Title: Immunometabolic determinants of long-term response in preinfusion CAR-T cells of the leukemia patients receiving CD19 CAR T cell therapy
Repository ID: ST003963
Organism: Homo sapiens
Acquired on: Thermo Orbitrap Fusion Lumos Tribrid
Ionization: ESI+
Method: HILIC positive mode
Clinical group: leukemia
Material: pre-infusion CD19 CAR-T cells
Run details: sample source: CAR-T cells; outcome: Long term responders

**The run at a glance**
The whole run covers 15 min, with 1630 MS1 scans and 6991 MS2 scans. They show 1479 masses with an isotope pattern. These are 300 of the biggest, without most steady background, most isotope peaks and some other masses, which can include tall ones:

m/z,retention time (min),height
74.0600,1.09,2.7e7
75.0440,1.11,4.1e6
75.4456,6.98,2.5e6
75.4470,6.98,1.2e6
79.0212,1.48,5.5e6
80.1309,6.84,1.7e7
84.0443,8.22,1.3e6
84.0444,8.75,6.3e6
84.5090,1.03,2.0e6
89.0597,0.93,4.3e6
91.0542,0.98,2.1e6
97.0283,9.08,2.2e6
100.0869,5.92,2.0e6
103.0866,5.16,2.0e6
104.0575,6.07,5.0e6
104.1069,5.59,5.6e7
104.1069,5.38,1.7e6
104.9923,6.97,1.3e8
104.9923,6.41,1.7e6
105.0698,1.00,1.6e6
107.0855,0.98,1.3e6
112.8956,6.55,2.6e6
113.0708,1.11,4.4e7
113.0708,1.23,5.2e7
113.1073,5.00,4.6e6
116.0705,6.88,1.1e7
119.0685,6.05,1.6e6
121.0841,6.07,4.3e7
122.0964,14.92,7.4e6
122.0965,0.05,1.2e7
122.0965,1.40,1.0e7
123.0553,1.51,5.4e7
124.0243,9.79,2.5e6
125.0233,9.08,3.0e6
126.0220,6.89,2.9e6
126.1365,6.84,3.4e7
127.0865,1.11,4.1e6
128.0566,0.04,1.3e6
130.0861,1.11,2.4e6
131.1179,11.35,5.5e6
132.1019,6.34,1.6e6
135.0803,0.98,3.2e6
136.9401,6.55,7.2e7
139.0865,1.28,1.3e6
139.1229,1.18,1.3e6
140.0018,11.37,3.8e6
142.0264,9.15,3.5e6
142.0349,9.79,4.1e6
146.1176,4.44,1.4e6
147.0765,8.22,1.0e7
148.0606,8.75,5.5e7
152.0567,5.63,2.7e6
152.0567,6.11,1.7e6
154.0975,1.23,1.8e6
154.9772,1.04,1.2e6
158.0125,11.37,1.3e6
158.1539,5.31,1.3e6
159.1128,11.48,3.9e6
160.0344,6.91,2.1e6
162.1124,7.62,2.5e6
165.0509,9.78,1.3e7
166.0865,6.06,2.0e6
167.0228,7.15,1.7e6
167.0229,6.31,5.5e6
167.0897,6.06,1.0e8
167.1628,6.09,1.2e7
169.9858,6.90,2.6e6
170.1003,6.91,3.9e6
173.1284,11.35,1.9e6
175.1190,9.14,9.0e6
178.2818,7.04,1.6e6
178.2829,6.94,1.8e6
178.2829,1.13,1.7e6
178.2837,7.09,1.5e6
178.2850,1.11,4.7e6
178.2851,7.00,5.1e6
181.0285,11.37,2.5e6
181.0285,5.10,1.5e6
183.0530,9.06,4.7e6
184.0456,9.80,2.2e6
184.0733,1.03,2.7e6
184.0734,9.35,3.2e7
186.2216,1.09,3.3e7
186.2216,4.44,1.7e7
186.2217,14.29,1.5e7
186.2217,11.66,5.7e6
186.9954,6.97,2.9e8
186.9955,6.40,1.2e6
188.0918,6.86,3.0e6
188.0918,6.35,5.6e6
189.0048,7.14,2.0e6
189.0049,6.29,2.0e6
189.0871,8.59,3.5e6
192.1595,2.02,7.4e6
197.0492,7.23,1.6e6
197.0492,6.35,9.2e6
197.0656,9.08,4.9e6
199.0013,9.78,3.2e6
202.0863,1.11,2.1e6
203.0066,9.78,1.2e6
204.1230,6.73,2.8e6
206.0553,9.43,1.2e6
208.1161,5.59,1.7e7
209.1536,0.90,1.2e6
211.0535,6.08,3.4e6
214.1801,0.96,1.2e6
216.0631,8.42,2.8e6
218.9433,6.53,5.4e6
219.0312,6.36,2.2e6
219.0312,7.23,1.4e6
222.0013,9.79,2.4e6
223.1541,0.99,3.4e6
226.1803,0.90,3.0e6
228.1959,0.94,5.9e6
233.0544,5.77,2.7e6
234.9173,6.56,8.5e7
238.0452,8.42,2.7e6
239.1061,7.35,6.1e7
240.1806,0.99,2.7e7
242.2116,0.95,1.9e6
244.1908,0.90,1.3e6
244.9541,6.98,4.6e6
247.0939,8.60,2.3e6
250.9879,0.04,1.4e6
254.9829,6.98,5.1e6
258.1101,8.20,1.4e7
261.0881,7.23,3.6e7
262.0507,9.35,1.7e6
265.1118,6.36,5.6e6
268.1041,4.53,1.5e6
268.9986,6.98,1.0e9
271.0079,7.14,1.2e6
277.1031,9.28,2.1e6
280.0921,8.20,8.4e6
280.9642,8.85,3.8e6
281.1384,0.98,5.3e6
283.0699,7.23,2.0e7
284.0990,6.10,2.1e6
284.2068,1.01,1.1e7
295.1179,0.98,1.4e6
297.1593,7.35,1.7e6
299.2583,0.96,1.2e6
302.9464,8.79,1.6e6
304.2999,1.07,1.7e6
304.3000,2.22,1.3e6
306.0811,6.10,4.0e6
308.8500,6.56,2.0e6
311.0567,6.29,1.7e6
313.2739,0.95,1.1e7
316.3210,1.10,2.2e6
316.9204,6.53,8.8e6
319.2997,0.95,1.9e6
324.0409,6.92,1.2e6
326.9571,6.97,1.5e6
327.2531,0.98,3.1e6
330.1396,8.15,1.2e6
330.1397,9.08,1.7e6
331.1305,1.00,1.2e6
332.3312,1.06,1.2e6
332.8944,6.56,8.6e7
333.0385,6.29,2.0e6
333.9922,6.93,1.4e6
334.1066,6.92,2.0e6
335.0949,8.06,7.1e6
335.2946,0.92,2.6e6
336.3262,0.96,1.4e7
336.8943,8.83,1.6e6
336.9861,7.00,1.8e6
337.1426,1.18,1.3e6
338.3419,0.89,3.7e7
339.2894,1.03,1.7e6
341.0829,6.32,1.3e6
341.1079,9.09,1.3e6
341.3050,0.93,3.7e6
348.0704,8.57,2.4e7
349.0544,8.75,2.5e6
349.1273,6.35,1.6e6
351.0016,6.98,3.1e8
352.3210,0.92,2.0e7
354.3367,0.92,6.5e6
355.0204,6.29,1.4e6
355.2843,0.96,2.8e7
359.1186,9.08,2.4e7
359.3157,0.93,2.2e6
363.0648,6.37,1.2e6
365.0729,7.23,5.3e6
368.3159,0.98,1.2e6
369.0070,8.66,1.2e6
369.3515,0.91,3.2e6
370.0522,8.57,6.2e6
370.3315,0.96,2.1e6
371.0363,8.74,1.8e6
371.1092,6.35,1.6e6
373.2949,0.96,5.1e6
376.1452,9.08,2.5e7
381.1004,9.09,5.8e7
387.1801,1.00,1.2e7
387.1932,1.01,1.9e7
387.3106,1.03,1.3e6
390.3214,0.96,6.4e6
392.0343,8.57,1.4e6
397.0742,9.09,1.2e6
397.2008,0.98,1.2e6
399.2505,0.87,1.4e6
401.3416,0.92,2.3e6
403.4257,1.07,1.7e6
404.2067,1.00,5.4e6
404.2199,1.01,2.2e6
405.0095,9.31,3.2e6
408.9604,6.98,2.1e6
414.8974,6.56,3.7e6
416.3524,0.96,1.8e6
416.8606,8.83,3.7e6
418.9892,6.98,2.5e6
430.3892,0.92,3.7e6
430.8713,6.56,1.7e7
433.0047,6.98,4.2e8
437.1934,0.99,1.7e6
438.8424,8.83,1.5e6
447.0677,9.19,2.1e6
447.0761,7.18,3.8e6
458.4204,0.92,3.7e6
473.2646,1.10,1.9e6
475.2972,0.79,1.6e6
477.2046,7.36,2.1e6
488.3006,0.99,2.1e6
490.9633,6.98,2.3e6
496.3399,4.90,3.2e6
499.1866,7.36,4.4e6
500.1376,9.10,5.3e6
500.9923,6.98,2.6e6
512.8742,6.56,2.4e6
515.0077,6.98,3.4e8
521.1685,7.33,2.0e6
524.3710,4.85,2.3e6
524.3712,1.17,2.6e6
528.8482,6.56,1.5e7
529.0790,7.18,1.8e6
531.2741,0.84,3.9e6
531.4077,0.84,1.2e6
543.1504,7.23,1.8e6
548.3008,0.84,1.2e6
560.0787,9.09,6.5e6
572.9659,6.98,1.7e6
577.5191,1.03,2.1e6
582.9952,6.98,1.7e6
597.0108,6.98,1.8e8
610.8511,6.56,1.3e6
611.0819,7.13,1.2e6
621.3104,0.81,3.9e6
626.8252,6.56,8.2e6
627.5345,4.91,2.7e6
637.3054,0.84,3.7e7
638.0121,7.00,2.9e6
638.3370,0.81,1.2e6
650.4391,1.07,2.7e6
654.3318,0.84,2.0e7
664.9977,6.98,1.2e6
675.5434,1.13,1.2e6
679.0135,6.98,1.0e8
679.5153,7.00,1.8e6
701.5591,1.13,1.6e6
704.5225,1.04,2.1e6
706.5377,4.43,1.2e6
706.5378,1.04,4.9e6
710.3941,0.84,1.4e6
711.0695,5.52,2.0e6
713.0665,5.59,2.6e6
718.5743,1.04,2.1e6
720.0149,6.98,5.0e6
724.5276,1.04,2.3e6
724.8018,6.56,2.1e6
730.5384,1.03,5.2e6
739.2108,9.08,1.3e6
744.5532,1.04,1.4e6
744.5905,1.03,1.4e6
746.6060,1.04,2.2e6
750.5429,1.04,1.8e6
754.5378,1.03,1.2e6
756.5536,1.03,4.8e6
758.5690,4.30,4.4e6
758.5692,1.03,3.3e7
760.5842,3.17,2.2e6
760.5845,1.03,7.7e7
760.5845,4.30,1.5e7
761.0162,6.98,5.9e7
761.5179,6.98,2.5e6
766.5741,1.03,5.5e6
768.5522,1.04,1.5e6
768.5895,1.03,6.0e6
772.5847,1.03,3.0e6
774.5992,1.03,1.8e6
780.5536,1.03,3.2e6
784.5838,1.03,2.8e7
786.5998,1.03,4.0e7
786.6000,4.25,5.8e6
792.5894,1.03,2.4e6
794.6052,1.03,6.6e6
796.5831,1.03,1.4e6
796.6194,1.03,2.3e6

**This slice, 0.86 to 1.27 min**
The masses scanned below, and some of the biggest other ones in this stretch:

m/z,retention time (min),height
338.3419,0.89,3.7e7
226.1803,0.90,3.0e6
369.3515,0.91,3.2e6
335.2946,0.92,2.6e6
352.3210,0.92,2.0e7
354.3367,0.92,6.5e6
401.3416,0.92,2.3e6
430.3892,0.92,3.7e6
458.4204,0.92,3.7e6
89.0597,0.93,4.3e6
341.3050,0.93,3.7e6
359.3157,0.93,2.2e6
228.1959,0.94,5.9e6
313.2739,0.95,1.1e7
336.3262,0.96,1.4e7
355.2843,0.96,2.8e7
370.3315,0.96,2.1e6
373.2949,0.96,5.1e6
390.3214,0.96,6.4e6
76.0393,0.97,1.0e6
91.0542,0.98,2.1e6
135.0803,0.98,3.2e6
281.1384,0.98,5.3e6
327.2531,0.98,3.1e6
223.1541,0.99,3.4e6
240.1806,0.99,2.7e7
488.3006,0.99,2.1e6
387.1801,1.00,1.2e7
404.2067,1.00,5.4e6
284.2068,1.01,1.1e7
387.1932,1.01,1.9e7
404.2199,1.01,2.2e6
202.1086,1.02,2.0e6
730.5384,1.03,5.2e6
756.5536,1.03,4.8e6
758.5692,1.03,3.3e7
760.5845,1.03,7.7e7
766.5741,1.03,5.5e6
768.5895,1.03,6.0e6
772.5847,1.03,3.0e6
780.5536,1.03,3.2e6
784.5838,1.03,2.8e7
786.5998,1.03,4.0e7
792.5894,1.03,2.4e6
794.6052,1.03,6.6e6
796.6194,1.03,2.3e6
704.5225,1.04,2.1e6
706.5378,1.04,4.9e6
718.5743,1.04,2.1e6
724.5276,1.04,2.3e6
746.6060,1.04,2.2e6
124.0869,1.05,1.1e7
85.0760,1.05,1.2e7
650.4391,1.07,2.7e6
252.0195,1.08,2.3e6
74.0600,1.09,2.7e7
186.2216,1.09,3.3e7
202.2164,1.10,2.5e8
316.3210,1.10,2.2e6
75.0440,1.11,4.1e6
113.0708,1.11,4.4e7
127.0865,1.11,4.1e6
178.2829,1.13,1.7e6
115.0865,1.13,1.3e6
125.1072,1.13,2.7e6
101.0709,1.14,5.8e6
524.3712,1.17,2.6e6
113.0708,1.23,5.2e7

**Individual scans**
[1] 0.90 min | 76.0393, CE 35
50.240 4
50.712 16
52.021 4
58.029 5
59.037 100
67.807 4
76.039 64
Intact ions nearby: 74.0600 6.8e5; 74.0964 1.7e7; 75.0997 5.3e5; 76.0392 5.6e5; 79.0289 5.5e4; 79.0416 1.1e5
Likely formula C2H5NO2 ([M+H]+, ion C2H6NO2+).

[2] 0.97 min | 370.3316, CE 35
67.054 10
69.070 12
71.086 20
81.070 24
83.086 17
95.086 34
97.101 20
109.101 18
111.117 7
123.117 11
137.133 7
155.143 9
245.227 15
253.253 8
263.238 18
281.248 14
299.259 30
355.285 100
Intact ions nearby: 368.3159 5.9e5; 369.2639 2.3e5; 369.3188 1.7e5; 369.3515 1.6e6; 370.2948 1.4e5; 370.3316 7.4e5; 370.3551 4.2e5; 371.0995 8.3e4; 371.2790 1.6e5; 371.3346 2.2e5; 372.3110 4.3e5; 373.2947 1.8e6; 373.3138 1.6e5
Assigned ions: 299.259 C18H35O3+, 95.086 C7H11+. Tentative composition C22H44NO3+.

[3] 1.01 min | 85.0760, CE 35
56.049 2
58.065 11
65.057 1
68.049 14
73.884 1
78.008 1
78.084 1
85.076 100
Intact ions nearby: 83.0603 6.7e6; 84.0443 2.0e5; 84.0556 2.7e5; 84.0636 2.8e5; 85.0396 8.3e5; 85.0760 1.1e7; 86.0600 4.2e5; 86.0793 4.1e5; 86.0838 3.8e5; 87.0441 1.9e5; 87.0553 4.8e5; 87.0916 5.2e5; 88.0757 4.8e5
Neutral losses: NH3 to 68.049, HCN to 58.065. The ion is C4H9N2+. This scan alone may not settle the call.
Chance of each structure for C4H8N2 [M+H]+: 4-aminobutanenitrile, N#CCCCN, p=0.10; 2-methylpropane-1,3-diimine, CC(C=N)C=N, p=0.03; something else, p=0.87

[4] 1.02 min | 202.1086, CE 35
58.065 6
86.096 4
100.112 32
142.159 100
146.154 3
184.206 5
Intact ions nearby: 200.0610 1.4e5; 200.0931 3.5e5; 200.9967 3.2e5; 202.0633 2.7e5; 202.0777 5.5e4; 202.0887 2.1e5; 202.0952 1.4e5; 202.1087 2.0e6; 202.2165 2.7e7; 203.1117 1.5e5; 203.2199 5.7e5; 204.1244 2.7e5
Small ions: 100.112 C6H14N+, 58.065 C3H8N+. The spectrum may be mixed.

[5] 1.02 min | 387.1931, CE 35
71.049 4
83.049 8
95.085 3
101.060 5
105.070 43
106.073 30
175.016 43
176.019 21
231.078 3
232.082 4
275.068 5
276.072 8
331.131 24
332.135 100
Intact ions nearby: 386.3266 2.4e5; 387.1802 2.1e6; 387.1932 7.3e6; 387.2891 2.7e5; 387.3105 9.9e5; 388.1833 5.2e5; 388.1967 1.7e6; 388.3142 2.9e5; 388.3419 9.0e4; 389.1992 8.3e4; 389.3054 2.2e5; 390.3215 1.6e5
Neutral losses: C4H8 to 331.131. Small ions: 105.070 C8H9+, 83.049 C5H7O+.

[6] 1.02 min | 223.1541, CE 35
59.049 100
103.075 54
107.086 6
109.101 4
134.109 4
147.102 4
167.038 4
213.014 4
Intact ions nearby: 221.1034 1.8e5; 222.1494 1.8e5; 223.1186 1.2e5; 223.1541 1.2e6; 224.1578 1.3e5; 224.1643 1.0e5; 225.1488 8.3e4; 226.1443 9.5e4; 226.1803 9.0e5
Assigned ions: 107.086 C8H11+, 103.075 C5H11O2+, 59.049 C3H7O+. [M+H]+ of C10H22O5, probably Tetraglyme, COCCOCCOCCOCCOC. Class: Organooxygen compounds.
Chance of each structure for C10H22O5 [M+H]+: Tetraglyme, COCCOCCOCCOCCOC, p=0.77; something else, p=0.23

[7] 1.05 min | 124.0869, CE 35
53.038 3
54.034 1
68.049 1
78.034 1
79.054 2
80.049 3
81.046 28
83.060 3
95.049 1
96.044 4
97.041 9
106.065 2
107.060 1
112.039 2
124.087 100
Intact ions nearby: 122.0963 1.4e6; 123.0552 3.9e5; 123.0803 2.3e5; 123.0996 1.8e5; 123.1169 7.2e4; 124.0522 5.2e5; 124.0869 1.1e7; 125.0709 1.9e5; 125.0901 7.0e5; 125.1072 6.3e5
Assigned ions: 83.060 C4H7N2+, 80.049 C5H6N+, 54.034 C3H4N+, 53.038 C4H5+. Likely formula C6H9N3 ([M+H]+, ion C6H10N3+).

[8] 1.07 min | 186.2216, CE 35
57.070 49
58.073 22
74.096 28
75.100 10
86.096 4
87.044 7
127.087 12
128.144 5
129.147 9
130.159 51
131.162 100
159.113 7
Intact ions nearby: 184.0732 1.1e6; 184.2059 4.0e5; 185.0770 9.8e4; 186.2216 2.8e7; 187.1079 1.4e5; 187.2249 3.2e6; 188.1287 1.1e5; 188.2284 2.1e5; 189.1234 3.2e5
Neutral losses: C4H8 to 130.159. Assigned product ions: 130.159 C8H20N+, 128.144 C8H18N+, 74.096 C4H12N+, 57.070 C4H9+. The ion is C12H28N+. Some main peaks are unassigned, so the spectrum may be mixed.

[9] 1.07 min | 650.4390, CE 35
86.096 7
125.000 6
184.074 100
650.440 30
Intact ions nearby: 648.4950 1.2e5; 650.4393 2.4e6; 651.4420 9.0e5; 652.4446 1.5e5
Fragment formulas: 184.074 C5H15NO4P+, 125.000 C2H6O4P+, 86.096 C5H12N+. [M]+ of PC 25:1;O, C33H65NO9P.

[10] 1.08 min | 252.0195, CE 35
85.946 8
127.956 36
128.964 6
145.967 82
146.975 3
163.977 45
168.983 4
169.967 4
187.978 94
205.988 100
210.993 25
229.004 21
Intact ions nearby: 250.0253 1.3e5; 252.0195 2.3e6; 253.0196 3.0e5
Likely inorganic or metal-containing ion.

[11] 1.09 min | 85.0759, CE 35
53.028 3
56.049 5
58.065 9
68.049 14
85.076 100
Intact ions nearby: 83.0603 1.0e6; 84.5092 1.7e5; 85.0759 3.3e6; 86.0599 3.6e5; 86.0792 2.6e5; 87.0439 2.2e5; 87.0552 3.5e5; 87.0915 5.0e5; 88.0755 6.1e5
Neutral losses: NH3 to 68.049, HCN to 58.065. Assigned product ions: 68.049 C4H6N+, 58.065 C3H8N+. Likely formula C4H8N2 ([M+H]+, ion C4H9N2+).
Chance of each structure for C4H8N2 [M+H]+: 4-aminobutanenitrile, N#CCCCN, p=0.09; 2-methylpropane-1,3-diimine, CC(C=N)C=N, p=0.04; something else, p=0.87

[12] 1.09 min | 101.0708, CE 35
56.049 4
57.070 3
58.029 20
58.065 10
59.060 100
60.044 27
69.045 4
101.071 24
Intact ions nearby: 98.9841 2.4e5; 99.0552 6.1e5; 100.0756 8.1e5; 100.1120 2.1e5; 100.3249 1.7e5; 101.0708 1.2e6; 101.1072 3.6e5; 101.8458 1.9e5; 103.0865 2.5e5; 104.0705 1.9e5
Assigned ions: 60.044 C2H6NO+, 59.060 C2H7N2+. Likely formula C4H8N2O ([M+H]+, ion C4H9N2O+).

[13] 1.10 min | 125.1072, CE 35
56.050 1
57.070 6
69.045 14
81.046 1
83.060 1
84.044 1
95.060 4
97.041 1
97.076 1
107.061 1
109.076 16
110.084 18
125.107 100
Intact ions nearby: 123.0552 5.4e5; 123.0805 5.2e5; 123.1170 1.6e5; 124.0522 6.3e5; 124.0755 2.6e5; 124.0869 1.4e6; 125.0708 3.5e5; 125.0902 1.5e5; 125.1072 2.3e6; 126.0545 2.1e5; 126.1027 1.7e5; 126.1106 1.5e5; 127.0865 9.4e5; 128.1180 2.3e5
Assigned product ions: 109.076 C6H9N2+, 69.045 C3H5N2+. The ion is C7H13N2+.

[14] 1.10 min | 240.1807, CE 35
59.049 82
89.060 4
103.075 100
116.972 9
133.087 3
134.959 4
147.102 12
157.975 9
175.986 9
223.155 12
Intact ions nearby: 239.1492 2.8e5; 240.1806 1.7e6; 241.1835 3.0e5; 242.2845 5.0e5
Comes out with scan 6, and the two masses fit one molecule, C10H22O5, as [M+H]+ there and [M+NH4]+ here. Neutral losses: NH3 to 223.155. Assigned ions: 223.155 C10H23O5+, 147.102 C7H15O3+, 103.075 C5H11O2+, 89.060 C4H9O2+, 59.049 C3H7O+. Tentatively Tetraglyme, COCCOCCOCCOCCOC (C10H22O5, [M+NH4]+). Class: Organooxygen compounds.
Chance of each structure for C10H22O5 [M+NH4]+: Tetraglyme, COCCOCCOCCOCCOC, p=0.60; something else, p=0.40

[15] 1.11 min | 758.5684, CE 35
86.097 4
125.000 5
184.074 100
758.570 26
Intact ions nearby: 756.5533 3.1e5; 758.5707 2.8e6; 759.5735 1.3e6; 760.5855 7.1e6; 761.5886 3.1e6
Fragments: 184.074 C5H15NO4P+, 125.000 C2H6O4P+, 86.097 C5H12N+. [M+H]+ of PC 34:2, C42H80NO8P.

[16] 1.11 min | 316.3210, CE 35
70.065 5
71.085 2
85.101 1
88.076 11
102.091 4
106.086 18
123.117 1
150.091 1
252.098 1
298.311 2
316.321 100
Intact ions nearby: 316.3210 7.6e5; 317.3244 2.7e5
Fragments: 106.086 C4H12NO2+, 102.091 C5H12NO+, 88.076 C4H10NO+, 70.065 C4H8N+. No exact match. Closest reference: 2,2'-(Tetradecylimino)diethanol, CCCCCCCCCCCCCCN(CCO)CCO ([M+H]+ 302.3054), shifted by +14.0157 (+CH2). Formula C19H41NO2, [M+H]+. Likely change: one more CH2 (methylated form or homolog). Treat the relationship as a lead only.

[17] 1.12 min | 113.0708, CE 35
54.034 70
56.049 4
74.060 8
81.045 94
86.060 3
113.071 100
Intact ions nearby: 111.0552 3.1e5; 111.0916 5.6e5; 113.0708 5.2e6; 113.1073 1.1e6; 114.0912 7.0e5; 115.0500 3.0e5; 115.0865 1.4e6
Fragments: 81.045 C4H5N2+, 74.060 C3H8NO+, 56.049 C3H6N+, 54.034 C3H4N+. Likely formula C5H8N2O ([M+H]+, ion C5H9N2O+).

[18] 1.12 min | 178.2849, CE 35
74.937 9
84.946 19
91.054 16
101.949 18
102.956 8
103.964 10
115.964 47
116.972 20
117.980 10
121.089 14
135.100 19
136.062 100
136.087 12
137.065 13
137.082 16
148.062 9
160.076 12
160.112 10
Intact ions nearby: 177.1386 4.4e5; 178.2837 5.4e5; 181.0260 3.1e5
Not annotated.

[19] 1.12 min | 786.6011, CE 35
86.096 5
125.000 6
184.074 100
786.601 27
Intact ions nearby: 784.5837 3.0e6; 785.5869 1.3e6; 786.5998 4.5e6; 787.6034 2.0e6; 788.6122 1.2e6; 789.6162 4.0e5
Assigned product ions: 184.074 C5H15NO4P+, 125.000 C2H6O4P+. The ion is C44H85NO8P+. Class: Glycerophospholipids.

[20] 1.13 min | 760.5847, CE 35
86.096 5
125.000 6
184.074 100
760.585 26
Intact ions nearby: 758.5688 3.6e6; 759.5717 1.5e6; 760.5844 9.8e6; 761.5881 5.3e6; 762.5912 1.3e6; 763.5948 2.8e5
Fragments: 184.074 C5H15NO4P+, 125.000 C2H6O4P+, 86.096 C5H12N+. Likely formula C42H82NO8P ([M+H]+, ion C42H83NO8P+). Class: Glycerophospholipids.

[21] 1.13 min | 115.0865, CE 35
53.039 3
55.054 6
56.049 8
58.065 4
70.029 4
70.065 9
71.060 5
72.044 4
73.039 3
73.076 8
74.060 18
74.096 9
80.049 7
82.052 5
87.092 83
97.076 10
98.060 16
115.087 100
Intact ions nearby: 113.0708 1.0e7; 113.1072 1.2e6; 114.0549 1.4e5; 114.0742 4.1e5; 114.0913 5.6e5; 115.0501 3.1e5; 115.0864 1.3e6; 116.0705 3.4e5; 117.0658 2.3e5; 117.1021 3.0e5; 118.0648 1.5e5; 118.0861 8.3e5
Fragment formulas: 98.060 C5H8NO+, 87.092 C4H11N2+, 74.060 C3H8NO+. Likely formula C5H10N2O ([M+H]+, ion C5H11N2O+).

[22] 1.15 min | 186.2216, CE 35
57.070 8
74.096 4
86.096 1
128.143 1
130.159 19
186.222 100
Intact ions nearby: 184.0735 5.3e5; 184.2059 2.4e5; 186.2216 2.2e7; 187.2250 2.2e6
Assigned ions: 130.159 C8H20N+, 74.096 C4H12N+, 57.070 C4H9+. Neutral formula C12H27N ([M+H]+); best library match Tributylamine, SMILES CCCCN(CCCC)CCCC.

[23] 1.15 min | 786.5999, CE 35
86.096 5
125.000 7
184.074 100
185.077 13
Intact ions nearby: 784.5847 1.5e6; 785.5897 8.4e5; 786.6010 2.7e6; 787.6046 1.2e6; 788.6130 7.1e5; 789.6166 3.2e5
Assigned ions: 184.074 C5H15NO4P+, 125.000 C2H6O4P+, 86.096 C5H12N+. The ion is C44H85NO8P+. Class: Glycerophospholipids.

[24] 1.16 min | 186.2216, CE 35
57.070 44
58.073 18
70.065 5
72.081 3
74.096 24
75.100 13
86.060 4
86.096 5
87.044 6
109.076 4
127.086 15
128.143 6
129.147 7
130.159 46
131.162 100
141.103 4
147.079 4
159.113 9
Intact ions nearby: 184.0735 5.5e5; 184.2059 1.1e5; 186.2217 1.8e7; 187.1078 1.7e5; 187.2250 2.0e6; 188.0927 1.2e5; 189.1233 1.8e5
Neutral losses: C4H8 to 130.159. Fragment formulas: 130.159 C8H20N+, 128.143 C8H18N+, 86.096 C5H12N+, 74.096 C4H12N+, 57.070 C4H9+. The ion is C12H28N+. Some main peaks are unassigned, so the spectrum may be mixed.

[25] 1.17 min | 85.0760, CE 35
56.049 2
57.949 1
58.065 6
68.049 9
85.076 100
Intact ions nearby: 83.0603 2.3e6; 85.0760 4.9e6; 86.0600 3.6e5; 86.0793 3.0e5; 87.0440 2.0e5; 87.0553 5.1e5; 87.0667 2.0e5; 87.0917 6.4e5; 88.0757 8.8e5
Neutral losses: NH3 to 68.049, HCN to 58.065. Fragments: 68.049 C4H6N+, 58.065 C3H8N+, 56.049 C3H6N+. Likely formula C4H8N2 ([M+H]+, ion C4H9N2+).
Chance of each structure for C4H8N2 [M+H]+: 4-aminobutanenitrile, N#CCCCN, p=0.09; 2-methylpropane-1,3-diimine, CC(C=N)C=N, p=0.04; something else, p=0.87

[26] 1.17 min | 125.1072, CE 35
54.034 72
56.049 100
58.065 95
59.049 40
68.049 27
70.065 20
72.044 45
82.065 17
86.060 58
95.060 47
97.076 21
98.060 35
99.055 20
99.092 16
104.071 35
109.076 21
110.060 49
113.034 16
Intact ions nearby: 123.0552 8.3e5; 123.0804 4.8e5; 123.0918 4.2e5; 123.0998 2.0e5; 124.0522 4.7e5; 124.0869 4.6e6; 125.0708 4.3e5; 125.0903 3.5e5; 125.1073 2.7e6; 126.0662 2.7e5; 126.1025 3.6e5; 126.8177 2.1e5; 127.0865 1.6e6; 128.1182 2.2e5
Fragment formulas: 95.060 C5H7N2+, 58.065 C3H8N+, 56.049 C3H6N+, 54.034 C3H4N+. The ion is C7H13N2+.

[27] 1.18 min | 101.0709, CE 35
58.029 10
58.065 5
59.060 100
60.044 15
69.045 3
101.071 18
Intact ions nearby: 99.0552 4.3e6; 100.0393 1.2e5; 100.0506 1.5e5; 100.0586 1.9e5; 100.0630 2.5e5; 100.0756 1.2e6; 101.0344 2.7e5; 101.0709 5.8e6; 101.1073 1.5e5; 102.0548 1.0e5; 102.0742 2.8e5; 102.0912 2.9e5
Fragments: 60.044 C2H6NO+, 59.060 C2H7N2+, 58.065 C3H8N+, 58.029 C2H4NO+. The ion is C4H9N2O+.

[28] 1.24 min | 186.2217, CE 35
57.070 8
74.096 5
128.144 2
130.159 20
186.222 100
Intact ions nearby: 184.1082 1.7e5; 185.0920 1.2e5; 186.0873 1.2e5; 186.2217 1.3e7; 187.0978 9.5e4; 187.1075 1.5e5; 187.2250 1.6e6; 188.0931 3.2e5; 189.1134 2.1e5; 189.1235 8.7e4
Tributylamine, C12H27N, [M+H]+, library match (level 2). SMILES CCCCN(CCCC)CCCC

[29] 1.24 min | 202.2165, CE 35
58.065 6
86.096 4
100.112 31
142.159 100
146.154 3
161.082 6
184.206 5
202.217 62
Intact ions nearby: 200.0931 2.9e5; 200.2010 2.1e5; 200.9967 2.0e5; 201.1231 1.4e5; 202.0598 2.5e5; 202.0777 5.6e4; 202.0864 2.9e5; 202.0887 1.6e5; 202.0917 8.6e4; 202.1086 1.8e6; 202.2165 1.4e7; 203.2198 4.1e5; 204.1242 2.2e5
Assigned ions: 142.159 C9H20N+, 100.112 C6H14N+, 58.065 C3H8N+. Likely formula C12H27NO ([M+H]+, ion C12H28NO+). Class: Organonitrogen compounds.
Chance of each structure for C12H27NO [M+H]+: 4-(dibutylamino)butan-2-ol, CCCCN(CCCC)CCC(C)O (in silico), p=0.17; something else, p=0.83

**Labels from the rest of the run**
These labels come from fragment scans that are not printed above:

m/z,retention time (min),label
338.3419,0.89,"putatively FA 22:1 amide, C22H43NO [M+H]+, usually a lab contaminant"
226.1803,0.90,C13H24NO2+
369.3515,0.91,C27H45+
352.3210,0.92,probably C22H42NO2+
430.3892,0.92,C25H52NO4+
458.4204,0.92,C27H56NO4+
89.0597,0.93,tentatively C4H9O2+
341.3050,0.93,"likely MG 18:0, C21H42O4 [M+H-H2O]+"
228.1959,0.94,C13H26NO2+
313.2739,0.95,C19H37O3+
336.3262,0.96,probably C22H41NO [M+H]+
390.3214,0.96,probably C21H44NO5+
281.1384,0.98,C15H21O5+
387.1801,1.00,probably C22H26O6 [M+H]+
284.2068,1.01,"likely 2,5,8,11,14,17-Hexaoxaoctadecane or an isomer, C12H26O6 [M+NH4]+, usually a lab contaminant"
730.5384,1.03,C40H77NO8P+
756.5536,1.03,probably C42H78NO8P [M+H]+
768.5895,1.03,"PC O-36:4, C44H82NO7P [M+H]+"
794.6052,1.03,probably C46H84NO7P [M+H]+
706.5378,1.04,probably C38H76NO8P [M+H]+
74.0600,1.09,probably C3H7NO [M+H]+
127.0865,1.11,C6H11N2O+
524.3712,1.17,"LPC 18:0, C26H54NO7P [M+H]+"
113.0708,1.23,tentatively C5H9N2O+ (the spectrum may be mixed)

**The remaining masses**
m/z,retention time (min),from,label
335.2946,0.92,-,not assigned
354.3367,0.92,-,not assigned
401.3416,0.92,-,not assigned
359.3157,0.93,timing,probably [M+H]+ of the molecule that gives 341.3050 (likely MG 18:0)
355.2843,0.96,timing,probably [M+H-H2O]+ of the molecule that gives 390.3214 (C21H40O5)
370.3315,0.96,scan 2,tentatively C22H44NO3+
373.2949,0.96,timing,probably [M+H]+ of the molecule that gives 390.3214 (C21H40O5)
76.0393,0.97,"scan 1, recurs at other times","probably C2H5NO2 [M+H]+ (perhaps background, or a peak's tail)"
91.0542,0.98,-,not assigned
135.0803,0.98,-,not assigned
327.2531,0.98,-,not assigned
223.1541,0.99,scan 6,"likely Tetraglyme, C10H22O5 [M+H]+, usually a lab contaminant"
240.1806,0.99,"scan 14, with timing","probably [M+NH4]+ of the molecule that gives 223.1541 (likely Tetraglyme), usually a lab contaminant"
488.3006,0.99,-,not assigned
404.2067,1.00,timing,probably [M+NH4]+ of the molecule that gives 387.1801 (C22H26O6)
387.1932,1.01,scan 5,not assigned
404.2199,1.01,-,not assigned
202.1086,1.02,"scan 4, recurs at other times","not assigned (perhaps background, or a peak's tail)"
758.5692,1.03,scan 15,"PC 34:2, C42H80NO8P [M+H]+"
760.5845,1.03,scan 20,probably C42H82NO8P [M+H]+
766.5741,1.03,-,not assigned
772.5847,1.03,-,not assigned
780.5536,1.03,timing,probably [M+Na]+ of the molecule that gives 758.5692 (PC 34:2)
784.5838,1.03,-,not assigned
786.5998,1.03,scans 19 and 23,C44H85NO8P+
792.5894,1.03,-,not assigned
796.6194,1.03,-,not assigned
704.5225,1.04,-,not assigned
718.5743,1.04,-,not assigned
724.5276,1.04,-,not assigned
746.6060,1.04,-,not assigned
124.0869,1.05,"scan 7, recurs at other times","probably C6H9N3 [M+H]+ (perhaps background, or a peak's tail)"
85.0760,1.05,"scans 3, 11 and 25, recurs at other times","probably C4H8N2 [M+H]+ (perhaps background, or a peak's tail)"
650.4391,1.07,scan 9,"PC 25:1;O, C33H65NO9P [M]+"
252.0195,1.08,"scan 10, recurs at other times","probably an inorganic or metal-containing ion (perhaps background, or a peak's tail)"
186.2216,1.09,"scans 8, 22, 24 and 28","putatively Tributylamine, C12H27N [M+H]+, usually a lab contaminant"
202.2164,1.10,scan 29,probably C12H27NO [M+H]+
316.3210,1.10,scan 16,probably C19H41NO2 [M+H]+
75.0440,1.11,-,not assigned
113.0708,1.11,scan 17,probably C5H8N2O [M+H]+
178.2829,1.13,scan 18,not assigned
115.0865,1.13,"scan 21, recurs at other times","probably C5H10N2O [M+H]+ (perhaps background, or a peak's tail)"
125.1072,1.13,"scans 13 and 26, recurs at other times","C7H13N2+ (perhaps background, or a peak's tail)"
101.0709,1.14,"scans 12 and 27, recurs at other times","probably C4H8N2O [M+H]+ (perhaps background, or a peak's tail)"

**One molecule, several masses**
- At 0.93 min, 2 masses probably come from one molecule, likely MG 18:0 (C21H42O4): 341.3050 [M+H-H2O]+ and 359.3157 [M+H]+.
- At 0.96 min, 3 masses probably come from one molecule, C21H40O5: 390.3214 [M+NH4]+, 373.2949 [M+H]+ and 355.2843 [M+H-H2O]+.
- At 0.99 min, 2 masses probably come from one molecule, likely Tetraglyme (C10H22O5), usually a lab contaminant: 223.1541 [M+H]+ and 240.1806 [M+NH4]+.
- At 1.00 min, 2 masses probably come from one molecule, C22H26O6: 387.1801 [M+H]+ and 404.2067 [M+NH4]+.
- At 1.03 min, 2 masses probably come from one molecule, PC 34:2 (C42H80NO8P): 758.5692 [M+H]+ and 780.5536 [M+Na]+.